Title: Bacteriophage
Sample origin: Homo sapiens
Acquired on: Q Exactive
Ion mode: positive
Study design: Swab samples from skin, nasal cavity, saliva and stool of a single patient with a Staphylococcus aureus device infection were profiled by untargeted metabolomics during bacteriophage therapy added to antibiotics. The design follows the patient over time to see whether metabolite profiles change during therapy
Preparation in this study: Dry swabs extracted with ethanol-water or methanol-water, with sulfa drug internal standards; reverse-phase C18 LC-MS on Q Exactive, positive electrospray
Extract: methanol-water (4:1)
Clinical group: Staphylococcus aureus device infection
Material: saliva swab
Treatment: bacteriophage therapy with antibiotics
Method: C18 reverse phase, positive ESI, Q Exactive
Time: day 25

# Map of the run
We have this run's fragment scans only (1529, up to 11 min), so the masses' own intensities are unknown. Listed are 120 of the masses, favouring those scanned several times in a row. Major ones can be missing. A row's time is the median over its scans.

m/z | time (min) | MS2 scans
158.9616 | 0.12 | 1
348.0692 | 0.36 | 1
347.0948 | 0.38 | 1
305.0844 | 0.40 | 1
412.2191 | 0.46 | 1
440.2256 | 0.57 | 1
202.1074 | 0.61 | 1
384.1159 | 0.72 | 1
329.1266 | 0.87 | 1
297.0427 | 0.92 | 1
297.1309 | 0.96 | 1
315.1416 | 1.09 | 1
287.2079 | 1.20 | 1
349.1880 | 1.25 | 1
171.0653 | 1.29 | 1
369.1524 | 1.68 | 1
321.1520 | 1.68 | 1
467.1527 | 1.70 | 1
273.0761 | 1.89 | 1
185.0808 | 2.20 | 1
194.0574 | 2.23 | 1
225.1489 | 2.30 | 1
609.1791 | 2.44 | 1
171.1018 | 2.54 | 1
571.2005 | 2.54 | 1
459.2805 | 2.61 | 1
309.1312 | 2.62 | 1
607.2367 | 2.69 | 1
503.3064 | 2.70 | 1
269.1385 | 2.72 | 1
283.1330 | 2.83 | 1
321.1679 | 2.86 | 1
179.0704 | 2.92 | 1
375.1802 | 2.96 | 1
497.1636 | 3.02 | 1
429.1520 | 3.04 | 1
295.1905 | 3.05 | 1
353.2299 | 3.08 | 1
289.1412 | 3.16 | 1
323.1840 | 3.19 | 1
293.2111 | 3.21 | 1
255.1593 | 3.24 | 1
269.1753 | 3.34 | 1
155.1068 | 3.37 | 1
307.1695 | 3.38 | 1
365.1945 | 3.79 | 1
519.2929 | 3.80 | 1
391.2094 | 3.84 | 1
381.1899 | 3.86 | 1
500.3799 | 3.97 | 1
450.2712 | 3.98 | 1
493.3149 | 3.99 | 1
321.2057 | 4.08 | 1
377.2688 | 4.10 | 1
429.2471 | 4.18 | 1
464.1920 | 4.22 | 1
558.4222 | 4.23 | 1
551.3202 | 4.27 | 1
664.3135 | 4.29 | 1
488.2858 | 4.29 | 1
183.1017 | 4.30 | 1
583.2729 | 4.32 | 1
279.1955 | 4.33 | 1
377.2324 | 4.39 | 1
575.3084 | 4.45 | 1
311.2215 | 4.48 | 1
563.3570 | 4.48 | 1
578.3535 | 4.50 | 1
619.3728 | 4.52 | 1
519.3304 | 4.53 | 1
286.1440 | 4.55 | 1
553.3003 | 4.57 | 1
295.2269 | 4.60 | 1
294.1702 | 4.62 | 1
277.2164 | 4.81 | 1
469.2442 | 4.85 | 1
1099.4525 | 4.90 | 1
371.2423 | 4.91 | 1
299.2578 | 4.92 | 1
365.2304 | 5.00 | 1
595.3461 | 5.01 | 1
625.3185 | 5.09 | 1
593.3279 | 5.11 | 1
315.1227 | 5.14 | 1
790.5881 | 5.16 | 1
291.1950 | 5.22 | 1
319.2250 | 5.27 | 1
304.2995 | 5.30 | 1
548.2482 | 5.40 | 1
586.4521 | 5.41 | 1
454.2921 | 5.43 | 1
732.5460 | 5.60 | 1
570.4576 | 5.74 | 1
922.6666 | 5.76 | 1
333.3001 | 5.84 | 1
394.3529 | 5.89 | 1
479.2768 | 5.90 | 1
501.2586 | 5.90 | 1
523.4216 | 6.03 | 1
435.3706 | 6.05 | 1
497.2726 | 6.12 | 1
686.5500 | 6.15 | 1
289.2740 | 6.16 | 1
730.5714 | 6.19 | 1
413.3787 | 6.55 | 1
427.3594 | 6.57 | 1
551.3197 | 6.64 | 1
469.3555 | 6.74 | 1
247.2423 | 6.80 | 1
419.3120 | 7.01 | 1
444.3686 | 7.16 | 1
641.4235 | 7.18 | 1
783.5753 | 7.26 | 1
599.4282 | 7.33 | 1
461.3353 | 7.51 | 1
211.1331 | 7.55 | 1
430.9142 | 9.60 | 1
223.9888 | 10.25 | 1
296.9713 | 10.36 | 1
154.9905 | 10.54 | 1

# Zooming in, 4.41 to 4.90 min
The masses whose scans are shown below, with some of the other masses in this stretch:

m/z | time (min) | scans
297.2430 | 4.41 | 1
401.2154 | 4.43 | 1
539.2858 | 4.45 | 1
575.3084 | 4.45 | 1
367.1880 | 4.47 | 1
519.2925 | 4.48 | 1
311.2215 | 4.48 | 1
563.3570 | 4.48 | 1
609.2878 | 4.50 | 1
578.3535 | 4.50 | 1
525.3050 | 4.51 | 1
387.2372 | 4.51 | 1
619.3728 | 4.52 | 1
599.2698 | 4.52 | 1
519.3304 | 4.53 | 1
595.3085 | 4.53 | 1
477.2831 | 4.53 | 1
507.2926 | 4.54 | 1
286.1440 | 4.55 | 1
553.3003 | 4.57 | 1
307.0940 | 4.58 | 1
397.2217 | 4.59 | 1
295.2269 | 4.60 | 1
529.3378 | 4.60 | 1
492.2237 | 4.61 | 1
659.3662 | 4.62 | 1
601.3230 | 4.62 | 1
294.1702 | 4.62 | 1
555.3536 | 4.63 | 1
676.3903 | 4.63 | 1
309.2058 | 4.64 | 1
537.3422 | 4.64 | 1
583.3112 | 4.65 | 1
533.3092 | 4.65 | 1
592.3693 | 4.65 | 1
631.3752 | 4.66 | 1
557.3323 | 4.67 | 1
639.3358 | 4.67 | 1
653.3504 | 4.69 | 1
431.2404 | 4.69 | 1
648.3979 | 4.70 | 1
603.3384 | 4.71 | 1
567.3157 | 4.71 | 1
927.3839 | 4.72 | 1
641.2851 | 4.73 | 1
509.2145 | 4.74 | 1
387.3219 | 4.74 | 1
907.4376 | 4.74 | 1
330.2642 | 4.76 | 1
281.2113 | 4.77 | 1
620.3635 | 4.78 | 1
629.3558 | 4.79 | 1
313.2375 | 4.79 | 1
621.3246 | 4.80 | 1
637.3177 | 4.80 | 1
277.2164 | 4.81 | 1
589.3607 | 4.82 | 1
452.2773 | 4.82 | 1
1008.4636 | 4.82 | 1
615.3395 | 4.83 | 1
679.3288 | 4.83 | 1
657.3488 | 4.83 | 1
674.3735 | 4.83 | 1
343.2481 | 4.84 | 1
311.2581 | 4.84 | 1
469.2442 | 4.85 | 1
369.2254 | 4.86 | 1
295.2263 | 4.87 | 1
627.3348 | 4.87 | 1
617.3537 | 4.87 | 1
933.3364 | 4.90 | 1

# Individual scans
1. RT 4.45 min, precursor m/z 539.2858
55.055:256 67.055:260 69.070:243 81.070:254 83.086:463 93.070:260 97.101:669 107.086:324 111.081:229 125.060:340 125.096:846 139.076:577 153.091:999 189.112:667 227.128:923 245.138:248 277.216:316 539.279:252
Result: The ion is C28H43O10+.
Peak assignments: m/z 55.055 C4H7+ | m/z 67.055 C5H7+ | m/z 69.070 C5H9+ | m/z 81.070 C6H9+ | m/z 83.086 C6H11+ | m/z 93.070 C7H9+ | m/z 97.101 C7H13+ | m/z 107.086 C8H11+ | m/z 111.081 C7H11O+ | m/z 125.060 C7H9O2+ | m/z 125.096 C8H13O+ | m/z 139.076 C8H11O2+ | m/z 153.091 C9H13O2+ | m/z 189.112 C9H17O4+ | m/z 227.128 C12H19O4+ | m/z 245.138 C12H21O5+ | m/z 277.216 C18H29O2+

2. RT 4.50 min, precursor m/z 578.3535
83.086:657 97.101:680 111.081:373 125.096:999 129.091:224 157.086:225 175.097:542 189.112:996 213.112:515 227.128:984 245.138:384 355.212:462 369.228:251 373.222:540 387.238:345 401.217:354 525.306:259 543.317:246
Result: Tentative composition C28H52NO11+.
Peak assignments: m/z 83.086 C6H11+ | m/z 97.101 C7H13+ | m/z 111.081 C7H11O+ | m/z 125.096 C8H13O+ | m/z 129.091 C7H13O2+ | m/z 157.086 C8H13O3+ | m/z 175.097 C8H15O4+ | m/z 189.112 C9H17O4+ | m/z 213.112 C11H17O4+ | m/z 227.128 C12H19O4+ | m/z 245.138 C12H21O5+ | m/z 355.212 C19H31O6+ | m/z 369.228 C20H33O6+ | m/z 373.222 C19H33O7+ | m/z 387.238 C20H35O7+ | m/z 401.217 C20H33O8+ | m/z 525.306 C28H45O9+ (2 H2O + NH3 lost) | m/z 543.317 C28H47O10+ (H2O + NH3 lost)

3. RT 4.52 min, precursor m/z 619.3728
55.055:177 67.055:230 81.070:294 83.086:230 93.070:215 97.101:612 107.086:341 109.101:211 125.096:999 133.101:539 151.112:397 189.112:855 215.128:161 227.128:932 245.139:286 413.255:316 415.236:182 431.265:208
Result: By mass alone: 151.112 C10H15O+, 133.101 C10H13+, 125.096 C8H13O+, 109.101 C8H13+, 107.086 C8H11+, 97.101 C7H13+, 93.070 C7H9+, 83.086 C6H11+, 81.070 C6H9+, 67.055 C5H7+, 55.055 C4H7+.

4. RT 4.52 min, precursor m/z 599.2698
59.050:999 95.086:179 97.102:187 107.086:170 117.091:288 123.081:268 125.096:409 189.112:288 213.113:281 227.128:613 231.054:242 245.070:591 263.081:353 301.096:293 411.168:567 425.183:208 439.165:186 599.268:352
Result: By mass alone: 125.096 C8H13O+, 123.081 C8H11O+, 117.091 C6H13O2+, 107.086 C8H11+, 97.102 C7H13+, 95.086 C7H11+, 59.050 C3H7O+.

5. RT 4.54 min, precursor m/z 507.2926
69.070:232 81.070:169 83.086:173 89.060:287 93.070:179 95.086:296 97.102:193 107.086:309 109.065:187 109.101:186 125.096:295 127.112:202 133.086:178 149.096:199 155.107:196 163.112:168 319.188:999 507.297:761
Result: By mass alone: 163.112 C11H15O+, 155.107 C9H15O2+, 149.096 C10H13O+, 133.086 C6H13O3+, 127.112 C8H15O+, 125.096 C8H13O+, 109.101 C8H13+, 109.065 C7H9O+, 107.086 C8H11+, 97.102 C7H13+, 95.086 C7H11+, 93.070 C7H9+, 89.060 C4H9O2+, 83.086 C6H11+, 81.070 C6H9+, 69.070 C5H9+. Formula candidates: C26H44NaO8+ 0.20.

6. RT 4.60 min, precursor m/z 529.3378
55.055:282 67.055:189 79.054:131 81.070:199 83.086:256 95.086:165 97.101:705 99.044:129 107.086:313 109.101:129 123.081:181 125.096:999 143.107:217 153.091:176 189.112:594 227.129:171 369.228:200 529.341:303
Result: Tentative composition C28H49O9+. This ion alone may not settle the call.
Peak assignments: m/z 55.055 C4H7+ | m/z 67.055 C5H7+ | m/z 79.054 C6H7+ | m/z 81.070 C6H9+ | m/z 83.086 C6H11+ | m/z 95.086 C7H11+ | m/z 97.101 C7H13+ | m/z 99.044 C5H7O2+ | m/z 107.086 C8H11+ | m/z 109.101 C8H13+ | m/z 123.081 C8H11O+ | m/z 125.096 C8H13O+ | m/z 143.107 C8H15O2+ | m/z 153.091 C9H13O2+ | m/z 189.112 C9H17O4+ | m/z 227.129 C12H19O4+ | m/z 369.228 C20H33O6+ | m/z 529.341 C28H49O9+ (precursor)

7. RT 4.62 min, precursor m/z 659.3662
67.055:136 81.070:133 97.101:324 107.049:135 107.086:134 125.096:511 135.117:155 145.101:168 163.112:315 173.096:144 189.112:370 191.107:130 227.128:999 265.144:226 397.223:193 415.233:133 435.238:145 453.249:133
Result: By mass alone: 163.112 C11H15O+, 145.101 C11H13+, 135.117 C10H15+, 125.096 C8H13O+, 107.086 C8H11+, 107.049 C7H7O+, 97.101 C7H13+, 81.070 C6H9+, 67.055 C5H7+. Formula candidates: C33H55O13+ 0.16.

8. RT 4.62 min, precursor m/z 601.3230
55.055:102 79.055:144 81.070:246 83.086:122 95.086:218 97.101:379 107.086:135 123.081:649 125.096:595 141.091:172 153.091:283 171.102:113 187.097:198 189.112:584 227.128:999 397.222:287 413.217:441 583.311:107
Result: Ion C30H49O12+, likely [M+H]+ of C30H48O12; structure open.
Peak assignments: m/z 55.055 C4H7+ | m/z 79.055 C6H7+ | m/z 81.070 C6H9+ | m/z 83.086 C6H11+ | m/z 95.086 C7H11+ | m/z 97.101 C7H13+ | m/z 107.086 C8H11+ | m/z 123.081 C8H11O+ | m/z 125.096 C8H13O+ | m/z 141.091 C8H13O2+ | m/z 153.091 C9H13O2+ | m/z 171.102 C9H15O3+ | m/z 187.097 C9H15O4+ | m/z 189.112 C9H17O4+ | m/z 227.128 C12H19O4+ | m/z 397.222 C21H33O7+ | m/z 413.217 C21H33O8+ | m/z 583.311 C30H47O11+ (H2O lost)

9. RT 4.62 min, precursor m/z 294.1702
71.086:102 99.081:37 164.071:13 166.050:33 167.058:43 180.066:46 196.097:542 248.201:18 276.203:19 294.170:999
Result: The ion is C16H24NO4+.
Peak assignments: m/z 71.086 C5H11+ | m/z 99.081 C6H11O+ | m/z 166.050 C8H8NO3+ | m/z 180.066 C9H10NO3+ | m/z 196.097 C10H14NO3+ (C6H10O lost) | m/z 294.170 C16H24NO4+ (precursor)

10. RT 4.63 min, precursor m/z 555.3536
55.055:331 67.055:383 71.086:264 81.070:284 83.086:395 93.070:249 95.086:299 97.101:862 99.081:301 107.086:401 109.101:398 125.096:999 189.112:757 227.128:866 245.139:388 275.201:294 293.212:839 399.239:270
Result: Tentative composition C30H51O9+.
Peak assignments: m/z 55.055 C4H7+ | m/z 67.055 C5H7+ | m/z 71.086 C5H11+ | m/z 81.070 C6H9+ | m/z 83.086 C6H11+ | m/z 93.070 C7H9+ | m/z 95.086 C7H11+ | m/z 97.101 C7H13+ | m/z 99.081 C6H11O+ | m/z 107.086 C8H11+ | m/z 109.101 C8H13+ | m/z 125.096 C8H13O+ | m/z 189.112 C9H17O4+ | m/z 227.128 C12H19O4+ | m/z 245.139 C12H21O5+ | m/z 275.201 C18H27O2+ | m/z 293.212 C18H29O3+ | m/z 399.239 C21H35O7+

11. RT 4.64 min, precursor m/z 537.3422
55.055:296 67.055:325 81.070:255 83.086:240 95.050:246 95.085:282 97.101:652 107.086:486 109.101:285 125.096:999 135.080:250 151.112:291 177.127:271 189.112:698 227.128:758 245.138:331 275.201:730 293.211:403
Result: Formula candidates: C30H49O8+ 0.84. If right, neutral C30H48O8, [M+H]+. Assuming C30H49O8+: assigned product ions: 293.211 C18H29O3+, 275.201 C18H27O2+, 245.138 C12H21O5+, 227.128 C12H19O4+, 189.112 C9H17O4+, 177.127 C12H17O+, 151.112 C10H15O+, 135.080 C9H11O+, 125.096 C8H13O+, 109.101 C8H13+, 107.086 C8H11+, 97.101 C7H13+, 95.085 C7H11+, 95.050 C6H7O+, 83.086 C6H11+, 81.070 C6H9+, 67.055 C5H7+, 55.055 C4H7+.

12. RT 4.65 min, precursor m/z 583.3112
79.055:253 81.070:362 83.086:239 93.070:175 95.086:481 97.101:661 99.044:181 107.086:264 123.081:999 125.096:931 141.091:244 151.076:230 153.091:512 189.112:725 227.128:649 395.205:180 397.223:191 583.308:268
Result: Appears at about the same time as scan 8, and together they fit one molecule, C30H48O12, as [M+H]+ there and [M+H-H2O]+ here. So this ion is probably C30H47O11+.
Peak assignments: m/z 79.055 C6H7+ | m/z 81.070 C6H9+ | m/z 83.086 C6H11+ | m/z 93.070 C7H9+ | m/z 95.086 C7H11+ | m/z 97.101 C7H13+ | m/z 99.044 C5H7O2+ | m/z 107.086 C8H11+ | m/z 123.081 C8H11O+ | m/z 125.096 C8H13O+ | m/z 141.091 C8H13O2+ | m/z 151.076 C9H11O2+ | m/z 153.091 C9H13O2+ | m/z 189.112 C9H17O4+ | m/z 227.128 C12H19O4+ | m/z 397.223 C21H33O7+ | m/z 583.308 C30H47O11+ (precursor)

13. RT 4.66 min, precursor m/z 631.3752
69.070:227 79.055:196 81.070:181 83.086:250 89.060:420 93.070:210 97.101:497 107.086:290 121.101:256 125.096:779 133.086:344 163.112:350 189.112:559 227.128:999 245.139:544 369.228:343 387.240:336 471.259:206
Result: By mass alone: 163.112 C11H15O+, 133.086 C6H13O3+, 125.096 C8H13O+, 121.101 C9H13+, 107.086 C8H11+, 97.101 C7H13+, 93.070 C7H9+, 89.060 C4H9O2+, 83.086 C6H11+, 81.070 C6H9+, 79.055 C6H7+, 69.070 C5H9+.

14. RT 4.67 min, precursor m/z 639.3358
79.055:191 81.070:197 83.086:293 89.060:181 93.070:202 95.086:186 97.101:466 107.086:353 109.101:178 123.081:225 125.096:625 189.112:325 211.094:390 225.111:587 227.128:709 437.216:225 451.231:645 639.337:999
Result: By mass alone: 125.096 C8H13O+, 123.081 C8H11O+, 109.101 C8H13+, 107.086 C8H11+, 97.101 C7H13+, 95.086 C7H11+, 93.070 C7H9+, 89.060 C4H9O2+, 83.086 C6H11+, 81.070 C6H9+, 79.055 C6H7+. Formula candidates: C31H52NaO12+ 0.27.

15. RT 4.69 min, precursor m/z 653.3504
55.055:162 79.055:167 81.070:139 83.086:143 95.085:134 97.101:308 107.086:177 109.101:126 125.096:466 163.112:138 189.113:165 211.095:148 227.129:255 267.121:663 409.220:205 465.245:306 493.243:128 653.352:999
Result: Tentative composition C32H54NaO12+.
Peak assignments: m/z 55.055 C4H7+ | m/z 79.055 C6H7+ | m/z 81.070 C6H9+ | m/z 83.086 C6H11+ | m/z 95.085 C7H11+ | m/z 97.101 C7H13+ | m/z 107.086 C8H11+ | m/z 109.101 C8H13+ | m/z 125.096 C8H13O+ | m/z 163.112 C11H15O+ | m/z 189.113 C9H17O4+ | m/z 211.095 C9H16NaO4+ | m/z 227.129 C12H19O4+ | m/z 267.121 C12H20NaO5+ | m/z 409.220 C20H34NaO7+ | m/z 465.245 C23H38NaO8+ | m/z 493.243 C24H38NaO9+ | m/z 653.352 C32H54NaO12+ (precursor)

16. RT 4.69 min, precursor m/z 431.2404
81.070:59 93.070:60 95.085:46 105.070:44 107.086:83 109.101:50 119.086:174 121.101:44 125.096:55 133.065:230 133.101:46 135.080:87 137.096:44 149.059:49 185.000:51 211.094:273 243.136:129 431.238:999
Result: By mass alone: 135.080 C9H11O+, 121.101 C9H13+, 119.086 C9H11+, 109.101 C8H13+, 107.086 C8H11+, 105.070 C8H9+, 95.085 C7H11+, 93.070 C7H9+, 81.070 C6H9+. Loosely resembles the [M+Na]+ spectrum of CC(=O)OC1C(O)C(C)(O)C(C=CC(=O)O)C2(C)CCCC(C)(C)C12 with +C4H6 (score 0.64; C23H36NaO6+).

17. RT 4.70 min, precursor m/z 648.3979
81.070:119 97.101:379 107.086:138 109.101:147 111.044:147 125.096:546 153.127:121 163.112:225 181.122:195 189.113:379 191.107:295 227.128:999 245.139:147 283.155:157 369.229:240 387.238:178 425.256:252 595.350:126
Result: Ion C32H58NO12+, likely [M+NH4]+ of C32H54O12; structure open.
Peak assignments: m/z 81.070 C6H9+ | m/z 97.101 C7H13+ | m/z 107.086 C8H11+ | m/z 109.101 C8H13+ | m/z 111.044 C6H7O2+ | m/z 125.096 C8H13O+ | m/z 153.127 C10H17O+ | m/z 163.112 C11H15O+ | m/z 181.122 C11H17O2+ | m/z 189.113 C9H17O4+ | m/z 191.107 C12H15O2+ | m/z 227.128 C12H19O4+ | m/z 245.139 C12H21O5+ | m/z 283.155 C15H23O5+ | m/z 369.229 C20H33O6+ | m/z 387.238 C20H35O7+ | m/z 595.350 C32H51O10+ (2 H2O + NH3 lost)

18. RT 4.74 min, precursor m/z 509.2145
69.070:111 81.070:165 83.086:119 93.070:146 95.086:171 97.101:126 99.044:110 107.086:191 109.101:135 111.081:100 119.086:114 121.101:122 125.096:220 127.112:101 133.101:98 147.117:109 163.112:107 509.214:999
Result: Formula only (level 4): C27H34O8, [M+Na]+.
Peak assignments: m/z 69.070 C5H9+ | m/z 81.070 C6H9+ | m/z 83.086 C6H11+ | m/z 93.070 C7H9+ | m/z 95.086 C7H11+ | m/z 97.101 C7H13+ | m/z 99.044 C5H7O2+ | m/z 107.086 C8H11+ | m/z 109.101 C8H13+ | m/z 111.081 C7H11O+ | m/z 119.086 C9H11+ | m/z 121.101 C9H13+ | m/z 125.096 C8H13O+ | m/z 127.112 C8H15O+ | m/z 133.101 C10H13+ | m/z 147.117 C11H15+ | m/z 163.112 C11H15O+ | m/z 509.214 C27H34NaO8+ (precursor)

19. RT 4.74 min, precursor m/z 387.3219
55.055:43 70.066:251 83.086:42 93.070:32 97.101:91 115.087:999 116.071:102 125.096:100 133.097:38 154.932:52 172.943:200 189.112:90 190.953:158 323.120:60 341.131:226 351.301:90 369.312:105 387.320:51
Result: The ion is C21H43N2O4+. Likely class: Carboxylic acids and derivatives.
Peak assignments: m/z 55.055 C4H7+ | m/z 70.066 C4H8N+ | m/z 83.086 C6H11+ | m/z 97.101 C7H13+ | m/z 115.087 C5H11N2O+ | m/z 116.071 C5H10NO2+ | m/z 125.096 C8H13O+ | m/z 189.112 C9H17O4+ | m/z 351.301 C21H39N2O2+ (2 H2O lost) | m/z 369.312 C21H41N2O3+ (H2O lost) | m/z 387.320 C21H43N2O4+ (precursor)

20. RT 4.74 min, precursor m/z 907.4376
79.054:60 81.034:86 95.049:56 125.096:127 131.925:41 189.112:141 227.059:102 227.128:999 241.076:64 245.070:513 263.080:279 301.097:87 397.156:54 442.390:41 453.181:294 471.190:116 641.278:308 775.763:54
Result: By mass alone: 125.096 C8H13O+, 95.049 C6H7O+, 81.034 C5H5O+, 79.054 C6H7+.

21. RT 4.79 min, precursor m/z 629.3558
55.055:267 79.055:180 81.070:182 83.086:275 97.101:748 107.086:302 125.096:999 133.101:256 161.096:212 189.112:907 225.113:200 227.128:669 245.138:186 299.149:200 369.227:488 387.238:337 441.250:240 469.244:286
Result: By mass alone: 133.101 C10H13+, 125.096 C8H13O+, 107.086 C8H11+, 97.101 C7H13+, 83.086 C6H11+, 81.070 C6H9+, 79.055 C6H7+, 55.055 C4H7+. Formula candidates: C32H53O12+ 0.41.

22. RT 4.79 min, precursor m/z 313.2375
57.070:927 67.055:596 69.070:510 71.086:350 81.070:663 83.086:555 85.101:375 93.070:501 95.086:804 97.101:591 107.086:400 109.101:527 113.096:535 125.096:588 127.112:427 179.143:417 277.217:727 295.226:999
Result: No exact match. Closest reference: FA 18:3;O ([M+H]+ 295.2268), shifted by +18.0106 (+H2O). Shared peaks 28, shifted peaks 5. Ion formula C18H33O4+. Treat the relationship as a lead only.
Peak assignments: m/z 57.070 C4H9+ | m/z 67.055 C5H7+ | m/z 69.070 C5H9+ | m/z 71.086 C5H11+ | m/z 81.070 C6H9+ | m/z 83.086 C6H11+ | m/z 85.101 C6H13+ | m/z 93.070 C7H9+ | m/z 95.086 C7H11+ | m/z 97.101 C7H13+ | m/z 107.086 C8H11+ | m/z 109.101 C8H13+ | m/z 113.096 C7H13O+ | m/z 125.096 C8H13O+ | m/z 127.112 C8H15O+ | m/z 179.143 C12H19O+ | m/z 277.217 C18H29O2+ (2 H2O lost) | m/z 295.226 C18H31O3+ (H2O lost)

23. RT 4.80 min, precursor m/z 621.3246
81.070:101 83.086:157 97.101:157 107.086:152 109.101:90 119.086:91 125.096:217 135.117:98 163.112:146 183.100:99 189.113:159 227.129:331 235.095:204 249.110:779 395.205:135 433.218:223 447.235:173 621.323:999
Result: By mass alone: 163.112 C11H15O+, 135.117 C10H15+, 125.096 C8H13O+, 119.086 C9H11+, 109.101 C8H13+, 107.086 C8H11+, 97.101 C7H13+, 83.086 C6H11+, 81.070 C6H9+.

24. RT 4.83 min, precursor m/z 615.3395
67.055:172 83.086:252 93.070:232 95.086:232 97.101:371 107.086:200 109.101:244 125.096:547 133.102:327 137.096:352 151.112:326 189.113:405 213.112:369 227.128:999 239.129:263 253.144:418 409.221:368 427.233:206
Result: By mass alone: 151.112 C10H15O+, 137.096 C9H13O+, 133.102 C10H13+, 125.096 C8H13O+, 109.101 C8H13+, 107.086 C8H11+, 97.101 C7H13+, 95.086 C7H11+, 93.070 C7H9+, 83.086 C6H11+, 67.055 C5H7+. Formula candidates: C31H51O12+ 0.25.

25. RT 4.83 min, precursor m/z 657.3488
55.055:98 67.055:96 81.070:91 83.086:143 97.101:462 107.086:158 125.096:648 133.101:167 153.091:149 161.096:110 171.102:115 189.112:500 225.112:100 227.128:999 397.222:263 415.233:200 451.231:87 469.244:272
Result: Ion C33H53O13+, likely [M+H]+ of C33H52O13; structure open.
Peak assignments: m/z 55.055 C4H7+ | m/z 67.055 C5H7+ | m/z 81.070 C6H9+ | m/z 83.086 C6H11+ | m/z 97.101 C7H13+ | m/z 107.086 C8H11+ | m/z 125.096 C8H13O+ | m/z 133.101 C10H13+ | m/z 153.091 C9H13O2+ | m/z 161.096 C11H13O+ | m/z 171.102 C9H15O3+ | m/z 189.112 C9H17O4+ | m/z 225.112 C12H17O4+ | m/z 227.128 C12H19O4+ | m/z 397.222 C21H33O7+ | m/z 415.233 C21H35O8+ | m/z 469.244 C24H37O9+

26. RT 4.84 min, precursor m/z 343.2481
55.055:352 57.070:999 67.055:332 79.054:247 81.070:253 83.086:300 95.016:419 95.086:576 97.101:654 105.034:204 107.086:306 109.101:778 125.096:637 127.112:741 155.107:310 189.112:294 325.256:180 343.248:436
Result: The ion is C19H35O5+.
Peak assignments: m/z 55.055 C4H7+ | m/z 57.070 C4H9+ | m/z 67.055 C5H7+ | m/z 79.054 C6H7+ | m/z 81.070 C6H9+ | m/z 83.086 C6H11+ | m/z 95.086 C7H11+ | m/z 97.101 C7H13+ | m/z 105.034 C7H5O+ | m/z 107.086 C8H11+ | m/z 109.101 C8H13+ | m/z 125.096 C8H13O+ | m/z 127.112 C8H15O+ | m/z 155.107 C9H15O2+ | m/z 189.112 C9H17O4+ | m/z 343.248 C19H35O5+ (precursor)

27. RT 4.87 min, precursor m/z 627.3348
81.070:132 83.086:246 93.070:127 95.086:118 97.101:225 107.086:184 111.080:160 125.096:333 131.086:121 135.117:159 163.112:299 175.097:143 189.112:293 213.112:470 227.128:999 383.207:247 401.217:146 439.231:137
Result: By mass alone: 163.112 C11H15O+, 135.117 C10H15+, 131.086 C10H11+, 125.096 C8H13O+, 111.080 C7H11O+, 107.086 C8H11+, 97.101 C7H13+, 95.086 C7H11+, 93.070 C7H9+, 83.086 C6H11+, 81.070 C6H9+. Formula candidates: C30H52NaO12+ 0.38.

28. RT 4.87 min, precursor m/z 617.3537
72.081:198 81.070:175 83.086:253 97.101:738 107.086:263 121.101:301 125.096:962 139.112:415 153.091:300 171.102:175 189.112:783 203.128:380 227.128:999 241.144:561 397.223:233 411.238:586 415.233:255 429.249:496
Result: Tentative composition C31H53O12+.
Peak assignments: m/z 81.070 C6H9+ | m/z 83.086 C6H11+ | m/z 97.101 C7H13+ | m/z 107.086 C8H11+ | m/z 121.101 C9H13+ | m/z 125.096 C8H13O+ | m/z 139.112 C9H15O+ | m/z 153.091 C9H13O2+ | m/z 171.102 C9H15O3+ | m/z 189.112 C9H17O4+ | m/z 203.128 C10H19O4+ | m/z 227.128 C12H19O4+ | m/z 241.144 C13H21O4+ | m/z 397.223 C21H33O7+ | m/z 411.238 C22H35O7+ | m/z 415.233 C21H35O8+ | m/z 429.249 C22H37O8+

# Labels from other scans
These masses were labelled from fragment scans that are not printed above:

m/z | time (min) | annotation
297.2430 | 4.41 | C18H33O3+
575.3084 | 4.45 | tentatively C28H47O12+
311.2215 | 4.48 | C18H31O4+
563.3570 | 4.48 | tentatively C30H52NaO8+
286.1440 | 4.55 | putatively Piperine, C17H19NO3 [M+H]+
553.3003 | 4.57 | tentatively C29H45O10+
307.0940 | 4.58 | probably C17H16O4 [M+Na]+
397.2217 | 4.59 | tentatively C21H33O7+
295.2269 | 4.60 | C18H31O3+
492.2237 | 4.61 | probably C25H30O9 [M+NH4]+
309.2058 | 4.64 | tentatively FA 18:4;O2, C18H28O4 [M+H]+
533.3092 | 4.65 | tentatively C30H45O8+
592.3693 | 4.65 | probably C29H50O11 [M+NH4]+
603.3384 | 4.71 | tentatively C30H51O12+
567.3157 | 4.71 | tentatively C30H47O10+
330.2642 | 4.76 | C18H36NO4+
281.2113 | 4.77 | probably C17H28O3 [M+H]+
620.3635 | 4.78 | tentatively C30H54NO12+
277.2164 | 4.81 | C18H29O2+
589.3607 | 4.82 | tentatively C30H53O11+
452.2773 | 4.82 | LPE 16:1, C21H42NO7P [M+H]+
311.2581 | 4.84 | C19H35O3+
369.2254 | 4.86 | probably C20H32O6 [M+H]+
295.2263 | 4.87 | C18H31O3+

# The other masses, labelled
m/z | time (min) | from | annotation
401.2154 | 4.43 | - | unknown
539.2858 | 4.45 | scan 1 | C28H43O10+
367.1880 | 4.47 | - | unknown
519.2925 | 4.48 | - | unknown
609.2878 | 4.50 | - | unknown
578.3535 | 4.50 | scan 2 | tentatively C28H52NO11+
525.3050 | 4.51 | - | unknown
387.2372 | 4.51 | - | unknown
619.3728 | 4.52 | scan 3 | unknown
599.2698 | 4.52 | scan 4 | unknown
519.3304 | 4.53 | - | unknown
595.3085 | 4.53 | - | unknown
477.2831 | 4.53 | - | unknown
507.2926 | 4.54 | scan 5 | unknown
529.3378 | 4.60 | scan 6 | tentatively C28H49O9+
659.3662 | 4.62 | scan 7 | unknown
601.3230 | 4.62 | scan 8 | probably C30H48O12 [M+H]+
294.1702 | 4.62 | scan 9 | C16H24NO4+
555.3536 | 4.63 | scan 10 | tentatively C30H51O9+
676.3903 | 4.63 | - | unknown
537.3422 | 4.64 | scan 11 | unknown
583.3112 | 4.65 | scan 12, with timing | probably [M+H-H2O]+ of the molecule that gives 601.3230 (C30H48O12)
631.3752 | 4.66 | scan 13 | unknown
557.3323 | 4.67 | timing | probably [M+H-H2O]+ of the molecule that gives 592.3693 (C29H50O11)
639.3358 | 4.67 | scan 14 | unknown
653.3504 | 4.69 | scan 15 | tentatively C32H54NaO12+
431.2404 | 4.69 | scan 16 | unknown
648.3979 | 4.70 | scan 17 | probably C32H54O12 [M+NH4]+
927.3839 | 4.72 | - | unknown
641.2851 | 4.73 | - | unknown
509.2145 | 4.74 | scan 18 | probably C27H34O8 [M+Na]+
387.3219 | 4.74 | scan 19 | C21H43N2O4+
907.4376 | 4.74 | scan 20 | unknown
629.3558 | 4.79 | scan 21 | unknown
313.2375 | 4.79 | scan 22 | C18H33O4+
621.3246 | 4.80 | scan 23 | unknown
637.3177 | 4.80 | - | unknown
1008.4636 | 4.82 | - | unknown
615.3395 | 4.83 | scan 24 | unknown
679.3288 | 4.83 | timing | probably [M+Na]+ of the molecule that gives 657.3488 (C33H52O13)
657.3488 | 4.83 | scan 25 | probably C33H52O13 [M+H]+
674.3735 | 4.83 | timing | probably [M+NH4]+ of the molecule that gives 657.3488 (C33H52O13)
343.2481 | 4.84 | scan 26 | C19H35O5+
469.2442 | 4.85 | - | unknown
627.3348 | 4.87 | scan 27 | unknown
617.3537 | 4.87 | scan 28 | tentatively C31H53O12+
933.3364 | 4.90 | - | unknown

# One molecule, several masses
- At 4.62 min, 2 masses probably come from one molecule, C30H48O12: 601.3230 [M+H]+ and 583.3112 [M+H-H2O]+.
- At 4.65 min, 2 masses probably come from one molecule, C29H50O11: 592.3693 [M+NH4]+ and 557.3323 [M+H-H2O]+.
- At 4.83 min, 3 masses probably come from one molecule, C33H52O13: 657.3488 [M+H]+, 679.3288 [M+Na]+ and 674.3735 [M+NH4]+.